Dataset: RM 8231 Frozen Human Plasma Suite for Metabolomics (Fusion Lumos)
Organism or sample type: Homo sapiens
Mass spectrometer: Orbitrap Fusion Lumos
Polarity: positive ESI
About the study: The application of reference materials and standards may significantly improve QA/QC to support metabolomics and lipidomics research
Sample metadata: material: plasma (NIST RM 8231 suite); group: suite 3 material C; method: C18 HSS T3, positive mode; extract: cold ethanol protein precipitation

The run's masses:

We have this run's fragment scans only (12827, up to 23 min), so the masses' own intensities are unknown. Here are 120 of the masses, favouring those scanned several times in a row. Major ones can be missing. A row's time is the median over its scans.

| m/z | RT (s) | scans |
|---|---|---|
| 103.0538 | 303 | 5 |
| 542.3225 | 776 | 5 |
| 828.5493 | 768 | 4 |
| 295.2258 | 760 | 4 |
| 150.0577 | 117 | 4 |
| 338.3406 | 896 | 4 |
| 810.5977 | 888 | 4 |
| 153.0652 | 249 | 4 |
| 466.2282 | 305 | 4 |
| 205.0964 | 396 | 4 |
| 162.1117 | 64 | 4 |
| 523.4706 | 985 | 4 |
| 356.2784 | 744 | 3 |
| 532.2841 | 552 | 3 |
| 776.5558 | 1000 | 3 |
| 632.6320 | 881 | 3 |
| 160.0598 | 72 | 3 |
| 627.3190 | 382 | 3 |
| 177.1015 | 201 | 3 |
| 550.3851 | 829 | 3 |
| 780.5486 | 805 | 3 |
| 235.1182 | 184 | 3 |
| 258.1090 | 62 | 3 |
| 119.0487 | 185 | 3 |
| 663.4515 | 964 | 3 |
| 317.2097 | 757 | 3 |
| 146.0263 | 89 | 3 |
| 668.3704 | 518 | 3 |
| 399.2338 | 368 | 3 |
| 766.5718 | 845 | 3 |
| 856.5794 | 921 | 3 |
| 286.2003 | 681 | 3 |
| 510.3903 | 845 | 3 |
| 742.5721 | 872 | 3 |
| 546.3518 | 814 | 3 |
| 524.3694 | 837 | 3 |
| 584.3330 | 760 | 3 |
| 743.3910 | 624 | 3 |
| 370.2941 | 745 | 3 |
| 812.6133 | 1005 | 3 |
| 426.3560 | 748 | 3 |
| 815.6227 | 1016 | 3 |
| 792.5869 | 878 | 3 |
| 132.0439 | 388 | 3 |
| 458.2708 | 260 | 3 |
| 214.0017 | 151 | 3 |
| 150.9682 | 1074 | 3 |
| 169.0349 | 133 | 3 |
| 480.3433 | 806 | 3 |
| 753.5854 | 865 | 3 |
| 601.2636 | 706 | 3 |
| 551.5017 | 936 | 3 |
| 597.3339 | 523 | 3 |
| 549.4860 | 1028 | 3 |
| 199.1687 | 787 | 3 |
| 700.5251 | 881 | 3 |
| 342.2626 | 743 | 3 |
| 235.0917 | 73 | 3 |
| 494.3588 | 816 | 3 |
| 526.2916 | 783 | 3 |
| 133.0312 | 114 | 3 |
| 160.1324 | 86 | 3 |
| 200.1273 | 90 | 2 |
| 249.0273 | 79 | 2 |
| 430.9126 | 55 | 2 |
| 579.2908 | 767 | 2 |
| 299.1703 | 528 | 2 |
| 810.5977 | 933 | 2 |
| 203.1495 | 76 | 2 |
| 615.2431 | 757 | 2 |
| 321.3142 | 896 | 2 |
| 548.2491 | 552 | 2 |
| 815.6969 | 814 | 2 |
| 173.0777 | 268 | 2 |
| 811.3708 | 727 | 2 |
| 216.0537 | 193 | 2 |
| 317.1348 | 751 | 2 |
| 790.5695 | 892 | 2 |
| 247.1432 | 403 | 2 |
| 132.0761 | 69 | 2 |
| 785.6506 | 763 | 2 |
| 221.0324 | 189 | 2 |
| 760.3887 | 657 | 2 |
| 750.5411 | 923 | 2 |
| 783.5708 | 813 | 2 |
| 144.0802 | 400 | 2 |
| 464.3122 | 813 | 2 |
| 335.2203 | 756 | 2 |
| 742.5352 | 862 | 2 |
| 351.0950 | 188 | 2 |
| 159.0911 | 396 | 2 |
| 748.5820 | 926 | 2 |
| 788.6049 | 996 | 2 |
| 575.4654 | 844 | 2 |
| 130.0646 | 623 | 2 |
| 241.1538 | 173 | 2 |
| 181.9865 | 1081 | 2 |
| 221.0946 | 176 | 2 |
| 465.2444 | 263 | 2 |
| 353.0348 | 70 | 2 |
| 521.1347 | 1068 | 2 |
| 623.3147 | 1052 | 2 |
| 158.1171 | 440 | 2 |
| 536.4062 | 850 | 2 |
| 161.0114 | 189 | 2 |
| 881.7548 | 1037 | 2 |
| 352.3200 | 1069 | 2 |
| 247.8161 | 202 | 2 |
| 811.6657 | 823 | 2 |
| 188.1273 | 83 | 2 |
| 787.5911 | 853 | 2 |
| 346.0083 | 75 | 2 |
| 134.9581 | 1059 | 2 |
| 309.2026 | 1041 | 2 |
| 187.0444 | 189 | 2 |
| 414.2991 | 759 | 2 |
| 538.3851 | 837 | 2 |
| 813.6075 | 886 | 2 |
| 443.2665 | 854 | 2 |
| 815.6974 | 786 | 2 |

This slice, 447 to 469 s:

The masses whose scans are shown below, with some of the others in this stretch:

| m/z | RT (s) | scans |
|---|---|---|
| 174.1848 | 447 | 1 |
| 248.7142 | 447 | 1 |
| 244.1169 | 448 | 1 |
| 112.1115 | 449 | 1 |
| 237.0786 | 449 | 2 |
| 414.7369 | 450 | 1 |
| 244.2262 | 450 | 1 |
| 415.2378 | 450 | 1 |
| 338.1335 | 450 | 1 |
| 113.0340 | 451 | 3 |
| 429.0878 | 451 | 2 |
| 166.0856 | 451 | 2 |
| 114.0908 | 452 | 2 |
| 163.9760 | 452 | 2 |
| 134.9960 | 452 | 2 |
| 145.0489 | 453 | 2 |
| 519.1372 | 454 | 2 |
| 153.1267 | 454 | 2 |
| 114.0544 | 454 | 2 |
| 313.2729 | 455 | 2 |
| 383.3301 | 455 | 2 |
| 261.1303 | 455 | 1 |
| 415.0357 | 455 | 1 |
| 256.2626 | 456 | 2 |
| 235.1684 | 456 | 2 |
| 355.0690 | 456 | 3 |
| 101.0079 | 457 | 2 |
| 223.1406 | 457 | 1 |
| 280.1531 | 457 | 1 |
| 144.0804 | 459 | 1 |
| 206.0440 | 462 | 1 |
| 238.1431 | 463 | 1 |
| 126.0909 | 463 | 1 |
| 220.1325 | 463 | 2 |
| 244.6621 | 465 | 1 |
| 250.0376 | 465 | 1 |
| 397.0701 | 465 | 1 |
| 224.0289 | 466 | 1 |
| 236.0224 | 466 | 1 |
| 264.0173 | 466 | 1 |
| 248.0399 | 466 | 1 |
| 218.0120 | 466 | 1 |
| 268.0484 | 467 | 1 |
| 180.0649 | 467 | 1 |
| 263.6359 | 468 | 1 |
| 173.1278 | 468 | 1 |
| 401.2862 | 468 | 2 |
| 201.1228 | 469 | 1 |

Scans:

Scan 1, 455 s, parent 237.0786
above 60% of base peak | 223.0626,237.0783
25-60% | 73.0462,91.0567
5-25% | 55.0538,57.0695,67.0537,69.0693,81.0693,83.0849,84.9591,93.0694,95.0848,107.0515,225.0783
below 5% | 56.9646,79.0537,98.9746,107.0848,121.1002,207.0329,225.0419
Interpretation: Reads as siloxane background ion.

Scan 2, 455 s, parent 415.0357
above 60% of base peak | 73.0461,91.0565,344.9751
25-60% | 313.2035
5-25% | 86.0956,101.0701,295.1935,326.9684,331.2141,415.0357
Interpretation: Fragments with one fitting formula: 101.0701 C4H9N2O+, 86.0956 C5H12N+. No formula scored well. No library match.

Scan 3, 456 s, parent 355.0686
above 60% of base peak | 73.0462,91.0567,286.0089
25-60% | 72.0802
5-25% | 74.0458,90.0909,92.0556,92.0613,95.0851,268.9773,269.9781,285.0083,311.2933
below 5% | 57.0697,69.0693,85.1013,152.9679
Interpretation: Reads as metal adduct ion. A better scan would help confirm this.

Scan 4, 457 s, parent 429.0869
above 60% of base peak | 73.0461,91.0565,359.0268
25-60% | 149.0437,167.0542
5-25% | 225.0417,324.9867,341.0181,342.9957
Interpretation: Reads as siloxane background ion.

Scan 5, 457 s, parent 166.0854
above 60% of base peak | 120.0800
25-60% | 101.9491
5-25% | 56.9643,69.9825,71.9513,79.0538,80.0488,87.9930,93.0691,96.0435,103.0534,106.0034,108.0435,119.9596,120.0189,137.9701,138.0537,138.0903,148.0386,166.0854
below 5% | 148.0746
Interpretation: Tentatively Phenylalanine, NC(Cc1ccccc1)C(=O)O (C9H11NO2, [M+H]+).
Fragment ions:
  166.0854 C9H12NO2+ (precursor)
  148.0746 C9H10NO+
  138.0903 C8H12NO+
  138.0537 C7H8NO2+
  120.0800 C8H10N+
  108.0435 C6H6NO+
  103.0534 C8H7+
  96.0435 C5H6NO+
  93.0691 C7H9+
  80.0488 C5H6N+
  79.0538 C6H7+
Ranked candidates for C9H11NO2 [M+H]+:
  Phenylalanine, NC(Cc1ccccc1)C(=O)O, p=59%
  something else, p=41%

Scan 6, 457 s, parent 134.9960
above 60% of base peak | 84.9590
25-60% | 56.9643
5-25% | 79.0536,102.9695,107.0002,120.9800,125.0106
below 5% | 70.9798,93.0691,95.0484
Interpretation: Probably not a sample metabolite as such: calcium adduct ion, CaC2H7O4+.

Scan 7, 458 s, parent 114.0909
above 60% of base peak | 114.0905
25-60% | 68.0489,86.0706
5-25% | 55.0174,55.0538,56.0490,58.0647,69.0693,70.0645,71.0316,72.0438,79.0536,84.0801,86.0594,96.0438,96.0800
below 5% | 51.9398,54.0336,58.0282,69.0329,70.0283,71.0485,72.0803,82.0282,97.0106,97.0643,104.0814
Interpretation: Likely formula C6H11NO ([M+H]+, ion C6H12NO+).
Fragment ions:
  114.0905 C6H12NO+ (precursor)
  97.0643 C6H9O+
  96.0800 C6H10N+
  86.0594 C4H8NO+
  84.0801 C5H10N+
  79.0536 C6H7+
  72.0803 C4H10N+
  72.0438 C3H6NO+
  71.0485 C4H7O+
  70.0645 C4H8N+
  70.0283 C3H4NO+
  69.0693 C5H9+
  69.0329 C4H5O+
  68.0489 C4H6N+
  58.0647 C3H8N+
  58.0282 C2H4NO+
  56.0490 C3H6N+
  55.0538 C4H7+
  55.0174 C3H3O+
  54.0336 C3H4N+
Ranked candidates for C6H11NO [M+H]+:
  Caprolactam, OC1=NCCCCC1, p=33%
  2-imino-4-methylpentanal, CC(C)CC(=N)C=O, p=5%
  2-iminohexanal, CCCCC(=N)C=O, p=5%
  something else, p=57%

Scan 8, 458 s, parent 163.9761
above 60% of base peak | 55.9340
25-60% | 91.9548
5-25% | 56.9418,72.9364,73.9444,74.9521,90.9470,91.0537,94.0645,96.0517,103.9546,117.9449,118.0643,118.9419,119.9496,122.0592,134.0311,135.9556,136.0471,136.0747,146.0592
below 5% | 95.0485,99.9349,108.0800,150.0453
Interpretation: Reads as inorganic or metal-containing ion.

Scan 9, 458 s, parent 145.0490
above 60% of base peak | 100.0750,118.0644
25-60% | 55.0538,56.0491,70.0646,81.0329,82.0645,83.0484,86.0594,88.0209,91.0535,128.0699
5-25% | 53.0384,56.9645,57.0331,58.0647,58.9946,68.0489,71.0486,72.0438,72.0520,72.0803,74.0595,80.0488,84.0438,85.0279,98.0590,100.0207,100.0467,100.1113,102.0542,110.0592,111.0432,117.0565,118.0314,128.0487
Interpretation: Losses from the precursor: CH2O2 + H2O to 81.0329, C2H2O3 to 71.0486. Fragments with one fitting formula: 111.0432 C6H7O2+, 110.0592 C6H8NO+, 91.0535 C7H7+, 85.0279 C4H5O2+, 84.0438 C4H6NO+, 83.0484 C5H7O+, 82.0645 C5H8N+, 81.0329 C5H5O+, 80.0488 C5H6N+, 72.0438 C3H6NO+, 71.0486 C4H7O+, 68.0489 C4H6N+, 57.0331 C3H5O+, 55.0538 C4H7+, 53.0384 C4H5+. No formula scored well. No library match.

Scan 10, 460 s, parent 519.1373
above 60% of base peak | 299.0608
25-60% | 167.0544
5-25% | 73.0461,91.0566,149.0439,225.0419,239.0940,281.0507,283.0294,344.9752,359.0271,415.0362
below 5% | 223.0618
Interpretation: Reads as siloxane background ion.

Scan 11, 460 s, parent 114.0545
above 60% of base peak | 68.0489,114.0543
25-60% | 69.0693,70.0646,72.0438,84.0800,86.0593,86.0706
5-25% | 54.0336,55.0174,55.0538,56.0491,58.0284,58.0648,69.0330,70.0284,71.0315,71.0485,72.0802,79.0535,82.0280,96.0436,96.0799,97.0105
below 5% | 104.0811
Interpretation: Likely formula C5H7NO2 ([M+H]+, ion C5H8NO2+).
Fragment ions:
  114.0543 C5H8NO2+ (precursor)
  96.0436 C5H6NO+
  86.0593 C4H8NO+
  82.0280 C4H4NO+
  72.0438 C3H6NO+
  71.0485 C4H7O+
  70.0646 C4H8N+
  70.0284 C3H4NO+
  69.0330 C4H5O+
  68.0489 C4H6N+
  58.0648 C3H8N+
  58.0284 C2H4NO+
  56.0491 C3H6N+
  55.0538 C4H7+
  55.0174 C3H3O+
  54.0336 C3H4N+

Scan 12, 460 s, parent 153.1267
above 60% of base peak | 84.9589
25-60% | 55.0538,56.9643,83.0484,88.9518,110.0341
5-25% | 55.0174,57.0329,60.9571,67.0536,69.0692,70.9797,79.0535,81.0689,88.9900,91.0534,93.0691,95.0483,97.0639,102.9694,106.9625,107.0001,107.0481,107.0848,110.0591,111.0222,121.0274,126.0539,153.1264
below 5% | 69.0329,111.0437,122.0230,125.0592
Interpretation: Likely formula C10H16O ([M+H]+, ion C10H17O+). Much of the strong signal is not assigned to this ion.

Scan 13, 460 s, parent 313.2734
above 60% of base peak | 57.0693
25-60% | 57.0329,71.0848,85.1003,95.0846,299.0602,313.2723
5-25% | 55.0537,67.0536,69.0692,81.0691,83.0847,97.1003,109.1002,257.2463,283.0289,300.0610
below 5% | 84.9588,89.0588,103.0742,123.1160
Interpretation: A weak lead: MG 16:0, C19H38O4, [M+H-H2O]+.
Fragment ions:
  313.2723 C19H37O3+ (precursor)
  257.2463 C16H33O2+
  123.1160 C9H15+
  109.1002 C8H13+
  103.0742 C5H11O2+
  97.1003 C7H13+
  95.0846 C7H11+
  85.1003 C6H13+
  83.0847 C6H11+
  81.0691 C6H9+
  71.0848 C5H11+
  69.0692 C5H9+
  67.0536 C5H7+
  57.0693 C4H9+
  57.0329 C3H5O+
  55.0537 C4H7+

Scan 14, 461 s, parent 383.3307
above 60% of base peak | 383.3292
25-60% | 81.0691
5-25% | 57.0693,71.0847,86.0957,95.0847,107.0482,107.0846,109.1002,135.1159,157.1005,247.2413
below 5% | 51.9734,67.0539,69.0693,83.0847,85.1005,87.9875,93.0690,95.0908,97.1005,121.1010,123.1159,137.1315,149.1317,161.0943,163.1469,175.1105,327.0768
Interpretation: Fragments with one fitting formula: 163.1469 C12H19+, 157.1005 C12H13+, 149.1317 C11H17+, 137.1315 C10H17+, 135.1159 C10H15+, 123.1159 C9H15+, 109.1002 C8H13+, 107.0846 C8H11+, 107.0482 C7H7O+, 97.1005 C7H13+, 95.0847 C7H11+, 93.0690 C7H9+, 86.0957 C5H12N+, 85.1005 C6H13+, 83.0847 C6H11+, 81.0691 C6H9+, 71.0847 C5H11+, 69.0693 C5H9+, 67.0539 C5H7+, 57.0693 C4H9+. No formula scored well. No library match.

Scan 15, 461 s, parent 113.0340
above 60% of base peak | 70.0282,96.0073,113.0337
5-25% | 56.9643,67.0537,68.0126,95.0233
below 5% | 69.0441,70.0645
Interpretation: Tentatively Uracil, O=c1cc[nH]c(=O)[nH]1 (C4H4N2O2, [M+H]+).
Fragment ions:
  113.0337 C4H5N2O2+ (precursor)
  96.0073 C4H2NO2+
  95.0233 C4H3N2O+
  70.0282 C3H4NO+
  69.0441 C3H5N2+
  68.0126 C3H2NO+
Ranked candidates for C4H4N2O2 [M+H]+:
  Uracil, O=c1cc[nH]c(=O)[nH]1, p=61%
  something else, p=39%

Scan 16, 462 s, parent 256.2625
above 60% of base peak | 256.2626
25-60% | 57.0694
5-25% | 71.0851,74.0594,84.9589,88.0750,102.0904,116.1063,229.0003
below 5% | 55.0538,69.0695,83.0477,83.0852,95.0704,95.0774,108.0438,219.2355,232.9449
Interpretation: Likely Palmitamide, CCCCCCCCCCCCCCCC(N)=O or a close isomer (C16H33NO, [M+H]+).
Fragment ions:
  256.2626 C16H34NO+ (precursor)
  116.1063 C6H14NO+
  102.0904 C5H12NO+
  88.0750 C4H10NO+
  83.0852 C6H11+
  83.0477 C5H7O+
  74.0594 C3H8NO+
  71.0851 C5H11+
  69.0695 C5H9+
  57.0694 C4H9+
  55.0538 C4H7+
Ranked candidates for C16H33NO [M+H]+:
  Palmitamide, CCCCCCCCCCCCCCCC(N)=O, p=44%
  something else, p=56%

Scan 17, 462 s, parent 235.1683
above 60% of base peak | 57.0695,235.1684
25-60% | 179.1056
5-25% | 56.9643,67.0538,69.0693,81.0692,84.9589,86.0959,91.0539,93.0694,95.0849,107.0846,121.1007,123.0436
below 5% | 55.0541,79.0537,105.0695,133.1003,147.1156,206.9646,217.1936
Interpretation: [M+H]+ of C15H22O2; a weak lead is 3,5-Ditert-butyl-4-hydroxybenzaldehyde, CC(C)(C)c1cc(C=O)cc(C(C)(C)C)c1O or something close to it.
Fragment ions:
  235.1684 C15H23O2+ (precursor)
  179.1056 C11H15O2+
  147.1156 C11H15+
  133.1003 C10H13+
  123.0436 C7H7O2+
  121.1007 C9H13+
  107.0846 C8H11+
  105.0695 C8H9+
  95.0849 C7H11+
  93.0694 C7H9+
  91.0539 C7H7+
  81.0692 C6H9+
  79.0537 C6H7+
  69.0693 C5H9+
  67.0538 C5H7+
  57.0695 C4H9+
  55.0541 C4H7+
Ranked candidates for C15H22O2 [M+H]+:
  3,5-Ditert-butyl-4-hydroxybenzaldehyde, CC(C)(C)c1cc(C=O)cc(C(C)(C)C)c1O, p=36%
  3,5-Di-tert-butylsalicylaldehyde, CC(C)(C)c1cc(C=O)c(O)c(C(C)(C)C)c1, p=12%
  something else, p=52%

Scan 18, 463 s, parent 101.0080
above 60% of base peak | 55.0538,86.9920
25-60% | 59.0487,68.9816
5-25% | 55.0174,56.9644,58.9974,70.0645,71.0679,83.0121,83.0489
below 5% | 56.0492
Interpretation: Probably not a sample metabolite as such: magnesium adduct ion, MgC2H5O3+.

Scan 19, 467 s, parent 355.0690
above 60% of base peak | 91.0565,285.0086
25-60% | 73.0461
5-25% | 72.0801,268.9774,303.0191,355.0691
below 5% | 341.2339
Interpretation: Reads as siloxane background ion.

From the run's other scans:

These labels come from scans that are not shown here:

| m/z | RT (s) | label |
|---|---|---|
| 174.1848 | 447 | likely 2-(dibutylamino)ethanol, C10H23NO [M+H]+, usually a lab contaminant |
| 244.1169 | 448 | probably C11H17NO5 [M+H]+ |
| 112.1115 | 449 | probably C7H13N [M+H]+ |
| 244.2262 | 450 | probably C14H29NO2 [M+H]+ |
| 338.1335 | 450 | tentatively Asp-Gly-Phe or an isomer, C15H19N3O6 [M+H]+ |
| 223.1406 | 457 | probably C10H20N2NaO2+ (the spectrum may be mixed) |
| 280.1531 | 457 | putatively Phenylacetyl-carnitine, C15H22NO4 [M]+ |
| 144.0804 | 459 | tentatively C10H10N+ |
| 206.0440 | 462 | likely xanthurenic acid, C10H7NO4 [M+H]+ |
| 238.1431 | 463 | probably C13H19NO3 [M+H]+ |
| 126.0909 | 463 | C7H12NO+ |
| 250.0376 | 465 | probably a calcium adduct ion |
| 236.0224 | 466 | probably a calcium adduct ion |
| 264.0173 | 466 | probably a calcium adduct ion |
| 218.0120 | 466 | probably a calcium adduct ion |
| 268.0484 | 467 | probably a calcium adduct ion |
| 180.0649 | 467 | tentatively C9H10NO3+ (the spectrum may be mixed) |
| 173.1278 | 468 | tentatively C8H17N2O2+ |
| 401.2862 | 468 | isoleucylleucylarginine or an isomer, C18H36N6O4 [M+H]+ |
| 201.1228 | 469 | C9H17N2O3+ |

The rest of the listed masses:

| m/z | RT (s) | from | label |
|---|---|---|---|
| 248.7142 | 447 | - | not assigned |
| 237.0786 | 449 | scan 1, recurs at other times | probably a siloxane background ion (perhaps background, or a peak's tail) |
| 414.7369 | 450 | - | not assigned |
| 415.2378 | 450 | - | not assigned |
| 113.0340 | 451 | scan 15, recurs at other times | tentatively Uracil, C4H4N2O2 [M+H]+ (perhaps background, or a peak's tail) |
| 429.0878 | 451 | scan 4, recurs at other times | probably a siloxane background ion (perhaps background, or a peak's tail) |
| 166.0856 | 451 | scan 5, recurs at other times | tentatively Phenylalanine, C9H11NO2 [M+H]+ (perhaps background, or a peak's tail) |
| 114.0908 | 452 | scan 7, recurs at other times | probably C6H11NO [M+H]+ (perhaps background, or a peak's tail) |
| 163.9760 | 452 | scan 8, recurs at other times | probably an inorganic or metal-containing ion (perhaps background, or a peak's tail) |
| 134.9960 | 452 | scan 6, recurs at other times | probably a calcium adduct ion (perhaps background, or a peak's tail) |
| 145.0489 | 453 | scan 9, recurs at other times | not assigned (perhaps background, or a peak's tail) |
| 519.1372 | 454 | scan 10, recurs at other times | probably a siloxane background ion (perhaps background, or a peak's tail) |
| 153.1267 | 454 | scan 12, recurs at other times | probably C10H16O [M+H]+ (the spectrum may be mixed) (perhaps background, or a peak's tail) |
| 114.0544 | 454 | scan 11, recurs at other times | probably C5H7NO2 [M+H]+ (perhaps background, or a peak's tail) |
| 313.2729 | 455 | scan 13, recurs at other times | tentatively MG 16:0, C19H38O4 [M+H-H2O]+ (perhaps background, or a peak's tail) |
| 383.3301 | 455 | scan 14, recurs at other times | not assigned (perhaps background, or a peak's tail) |
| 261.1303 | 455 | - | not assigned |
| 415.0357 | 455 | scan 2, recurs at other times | not assigned (perhaps background, or a peak's tail) |
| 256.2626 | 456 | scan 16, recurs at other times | likely Palmitamide or an isomer, C16H33NO [M+H]+, usually a lab contaminant (perhaps background, or a peak's tail) |
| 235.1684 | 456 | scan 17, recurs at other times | tentatively 3,5-Ditert-butyl-4-hydroxybenzaldehyde or an isomer, C15H22O2 [M+H]+, usually a lab contaminant (perhaps background, or a peak's tail) |
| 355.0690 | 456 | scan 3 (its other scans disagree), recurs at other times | probably a metal adduct ion (perhaps background, or a peak's tail) |
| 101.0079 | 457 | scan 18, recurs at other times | probably a magnesium adduct ion (perhaps background, or a peak's tail) |
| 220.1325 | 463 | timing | probably [M+H-H2O]+ of the molecule that gives 238.1431 (C13H19NO3) |
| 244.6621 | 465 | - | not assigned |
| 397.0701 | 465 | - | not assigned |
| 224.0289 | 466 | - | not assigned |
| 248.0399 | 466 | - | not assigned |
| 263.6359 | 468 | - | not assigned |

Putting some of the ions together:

- At 463 s, 2 masses probably come from one molecule, C13H19NO3: 238.1431 [M+H]+ and 220.1325 [M+H-H2O]+.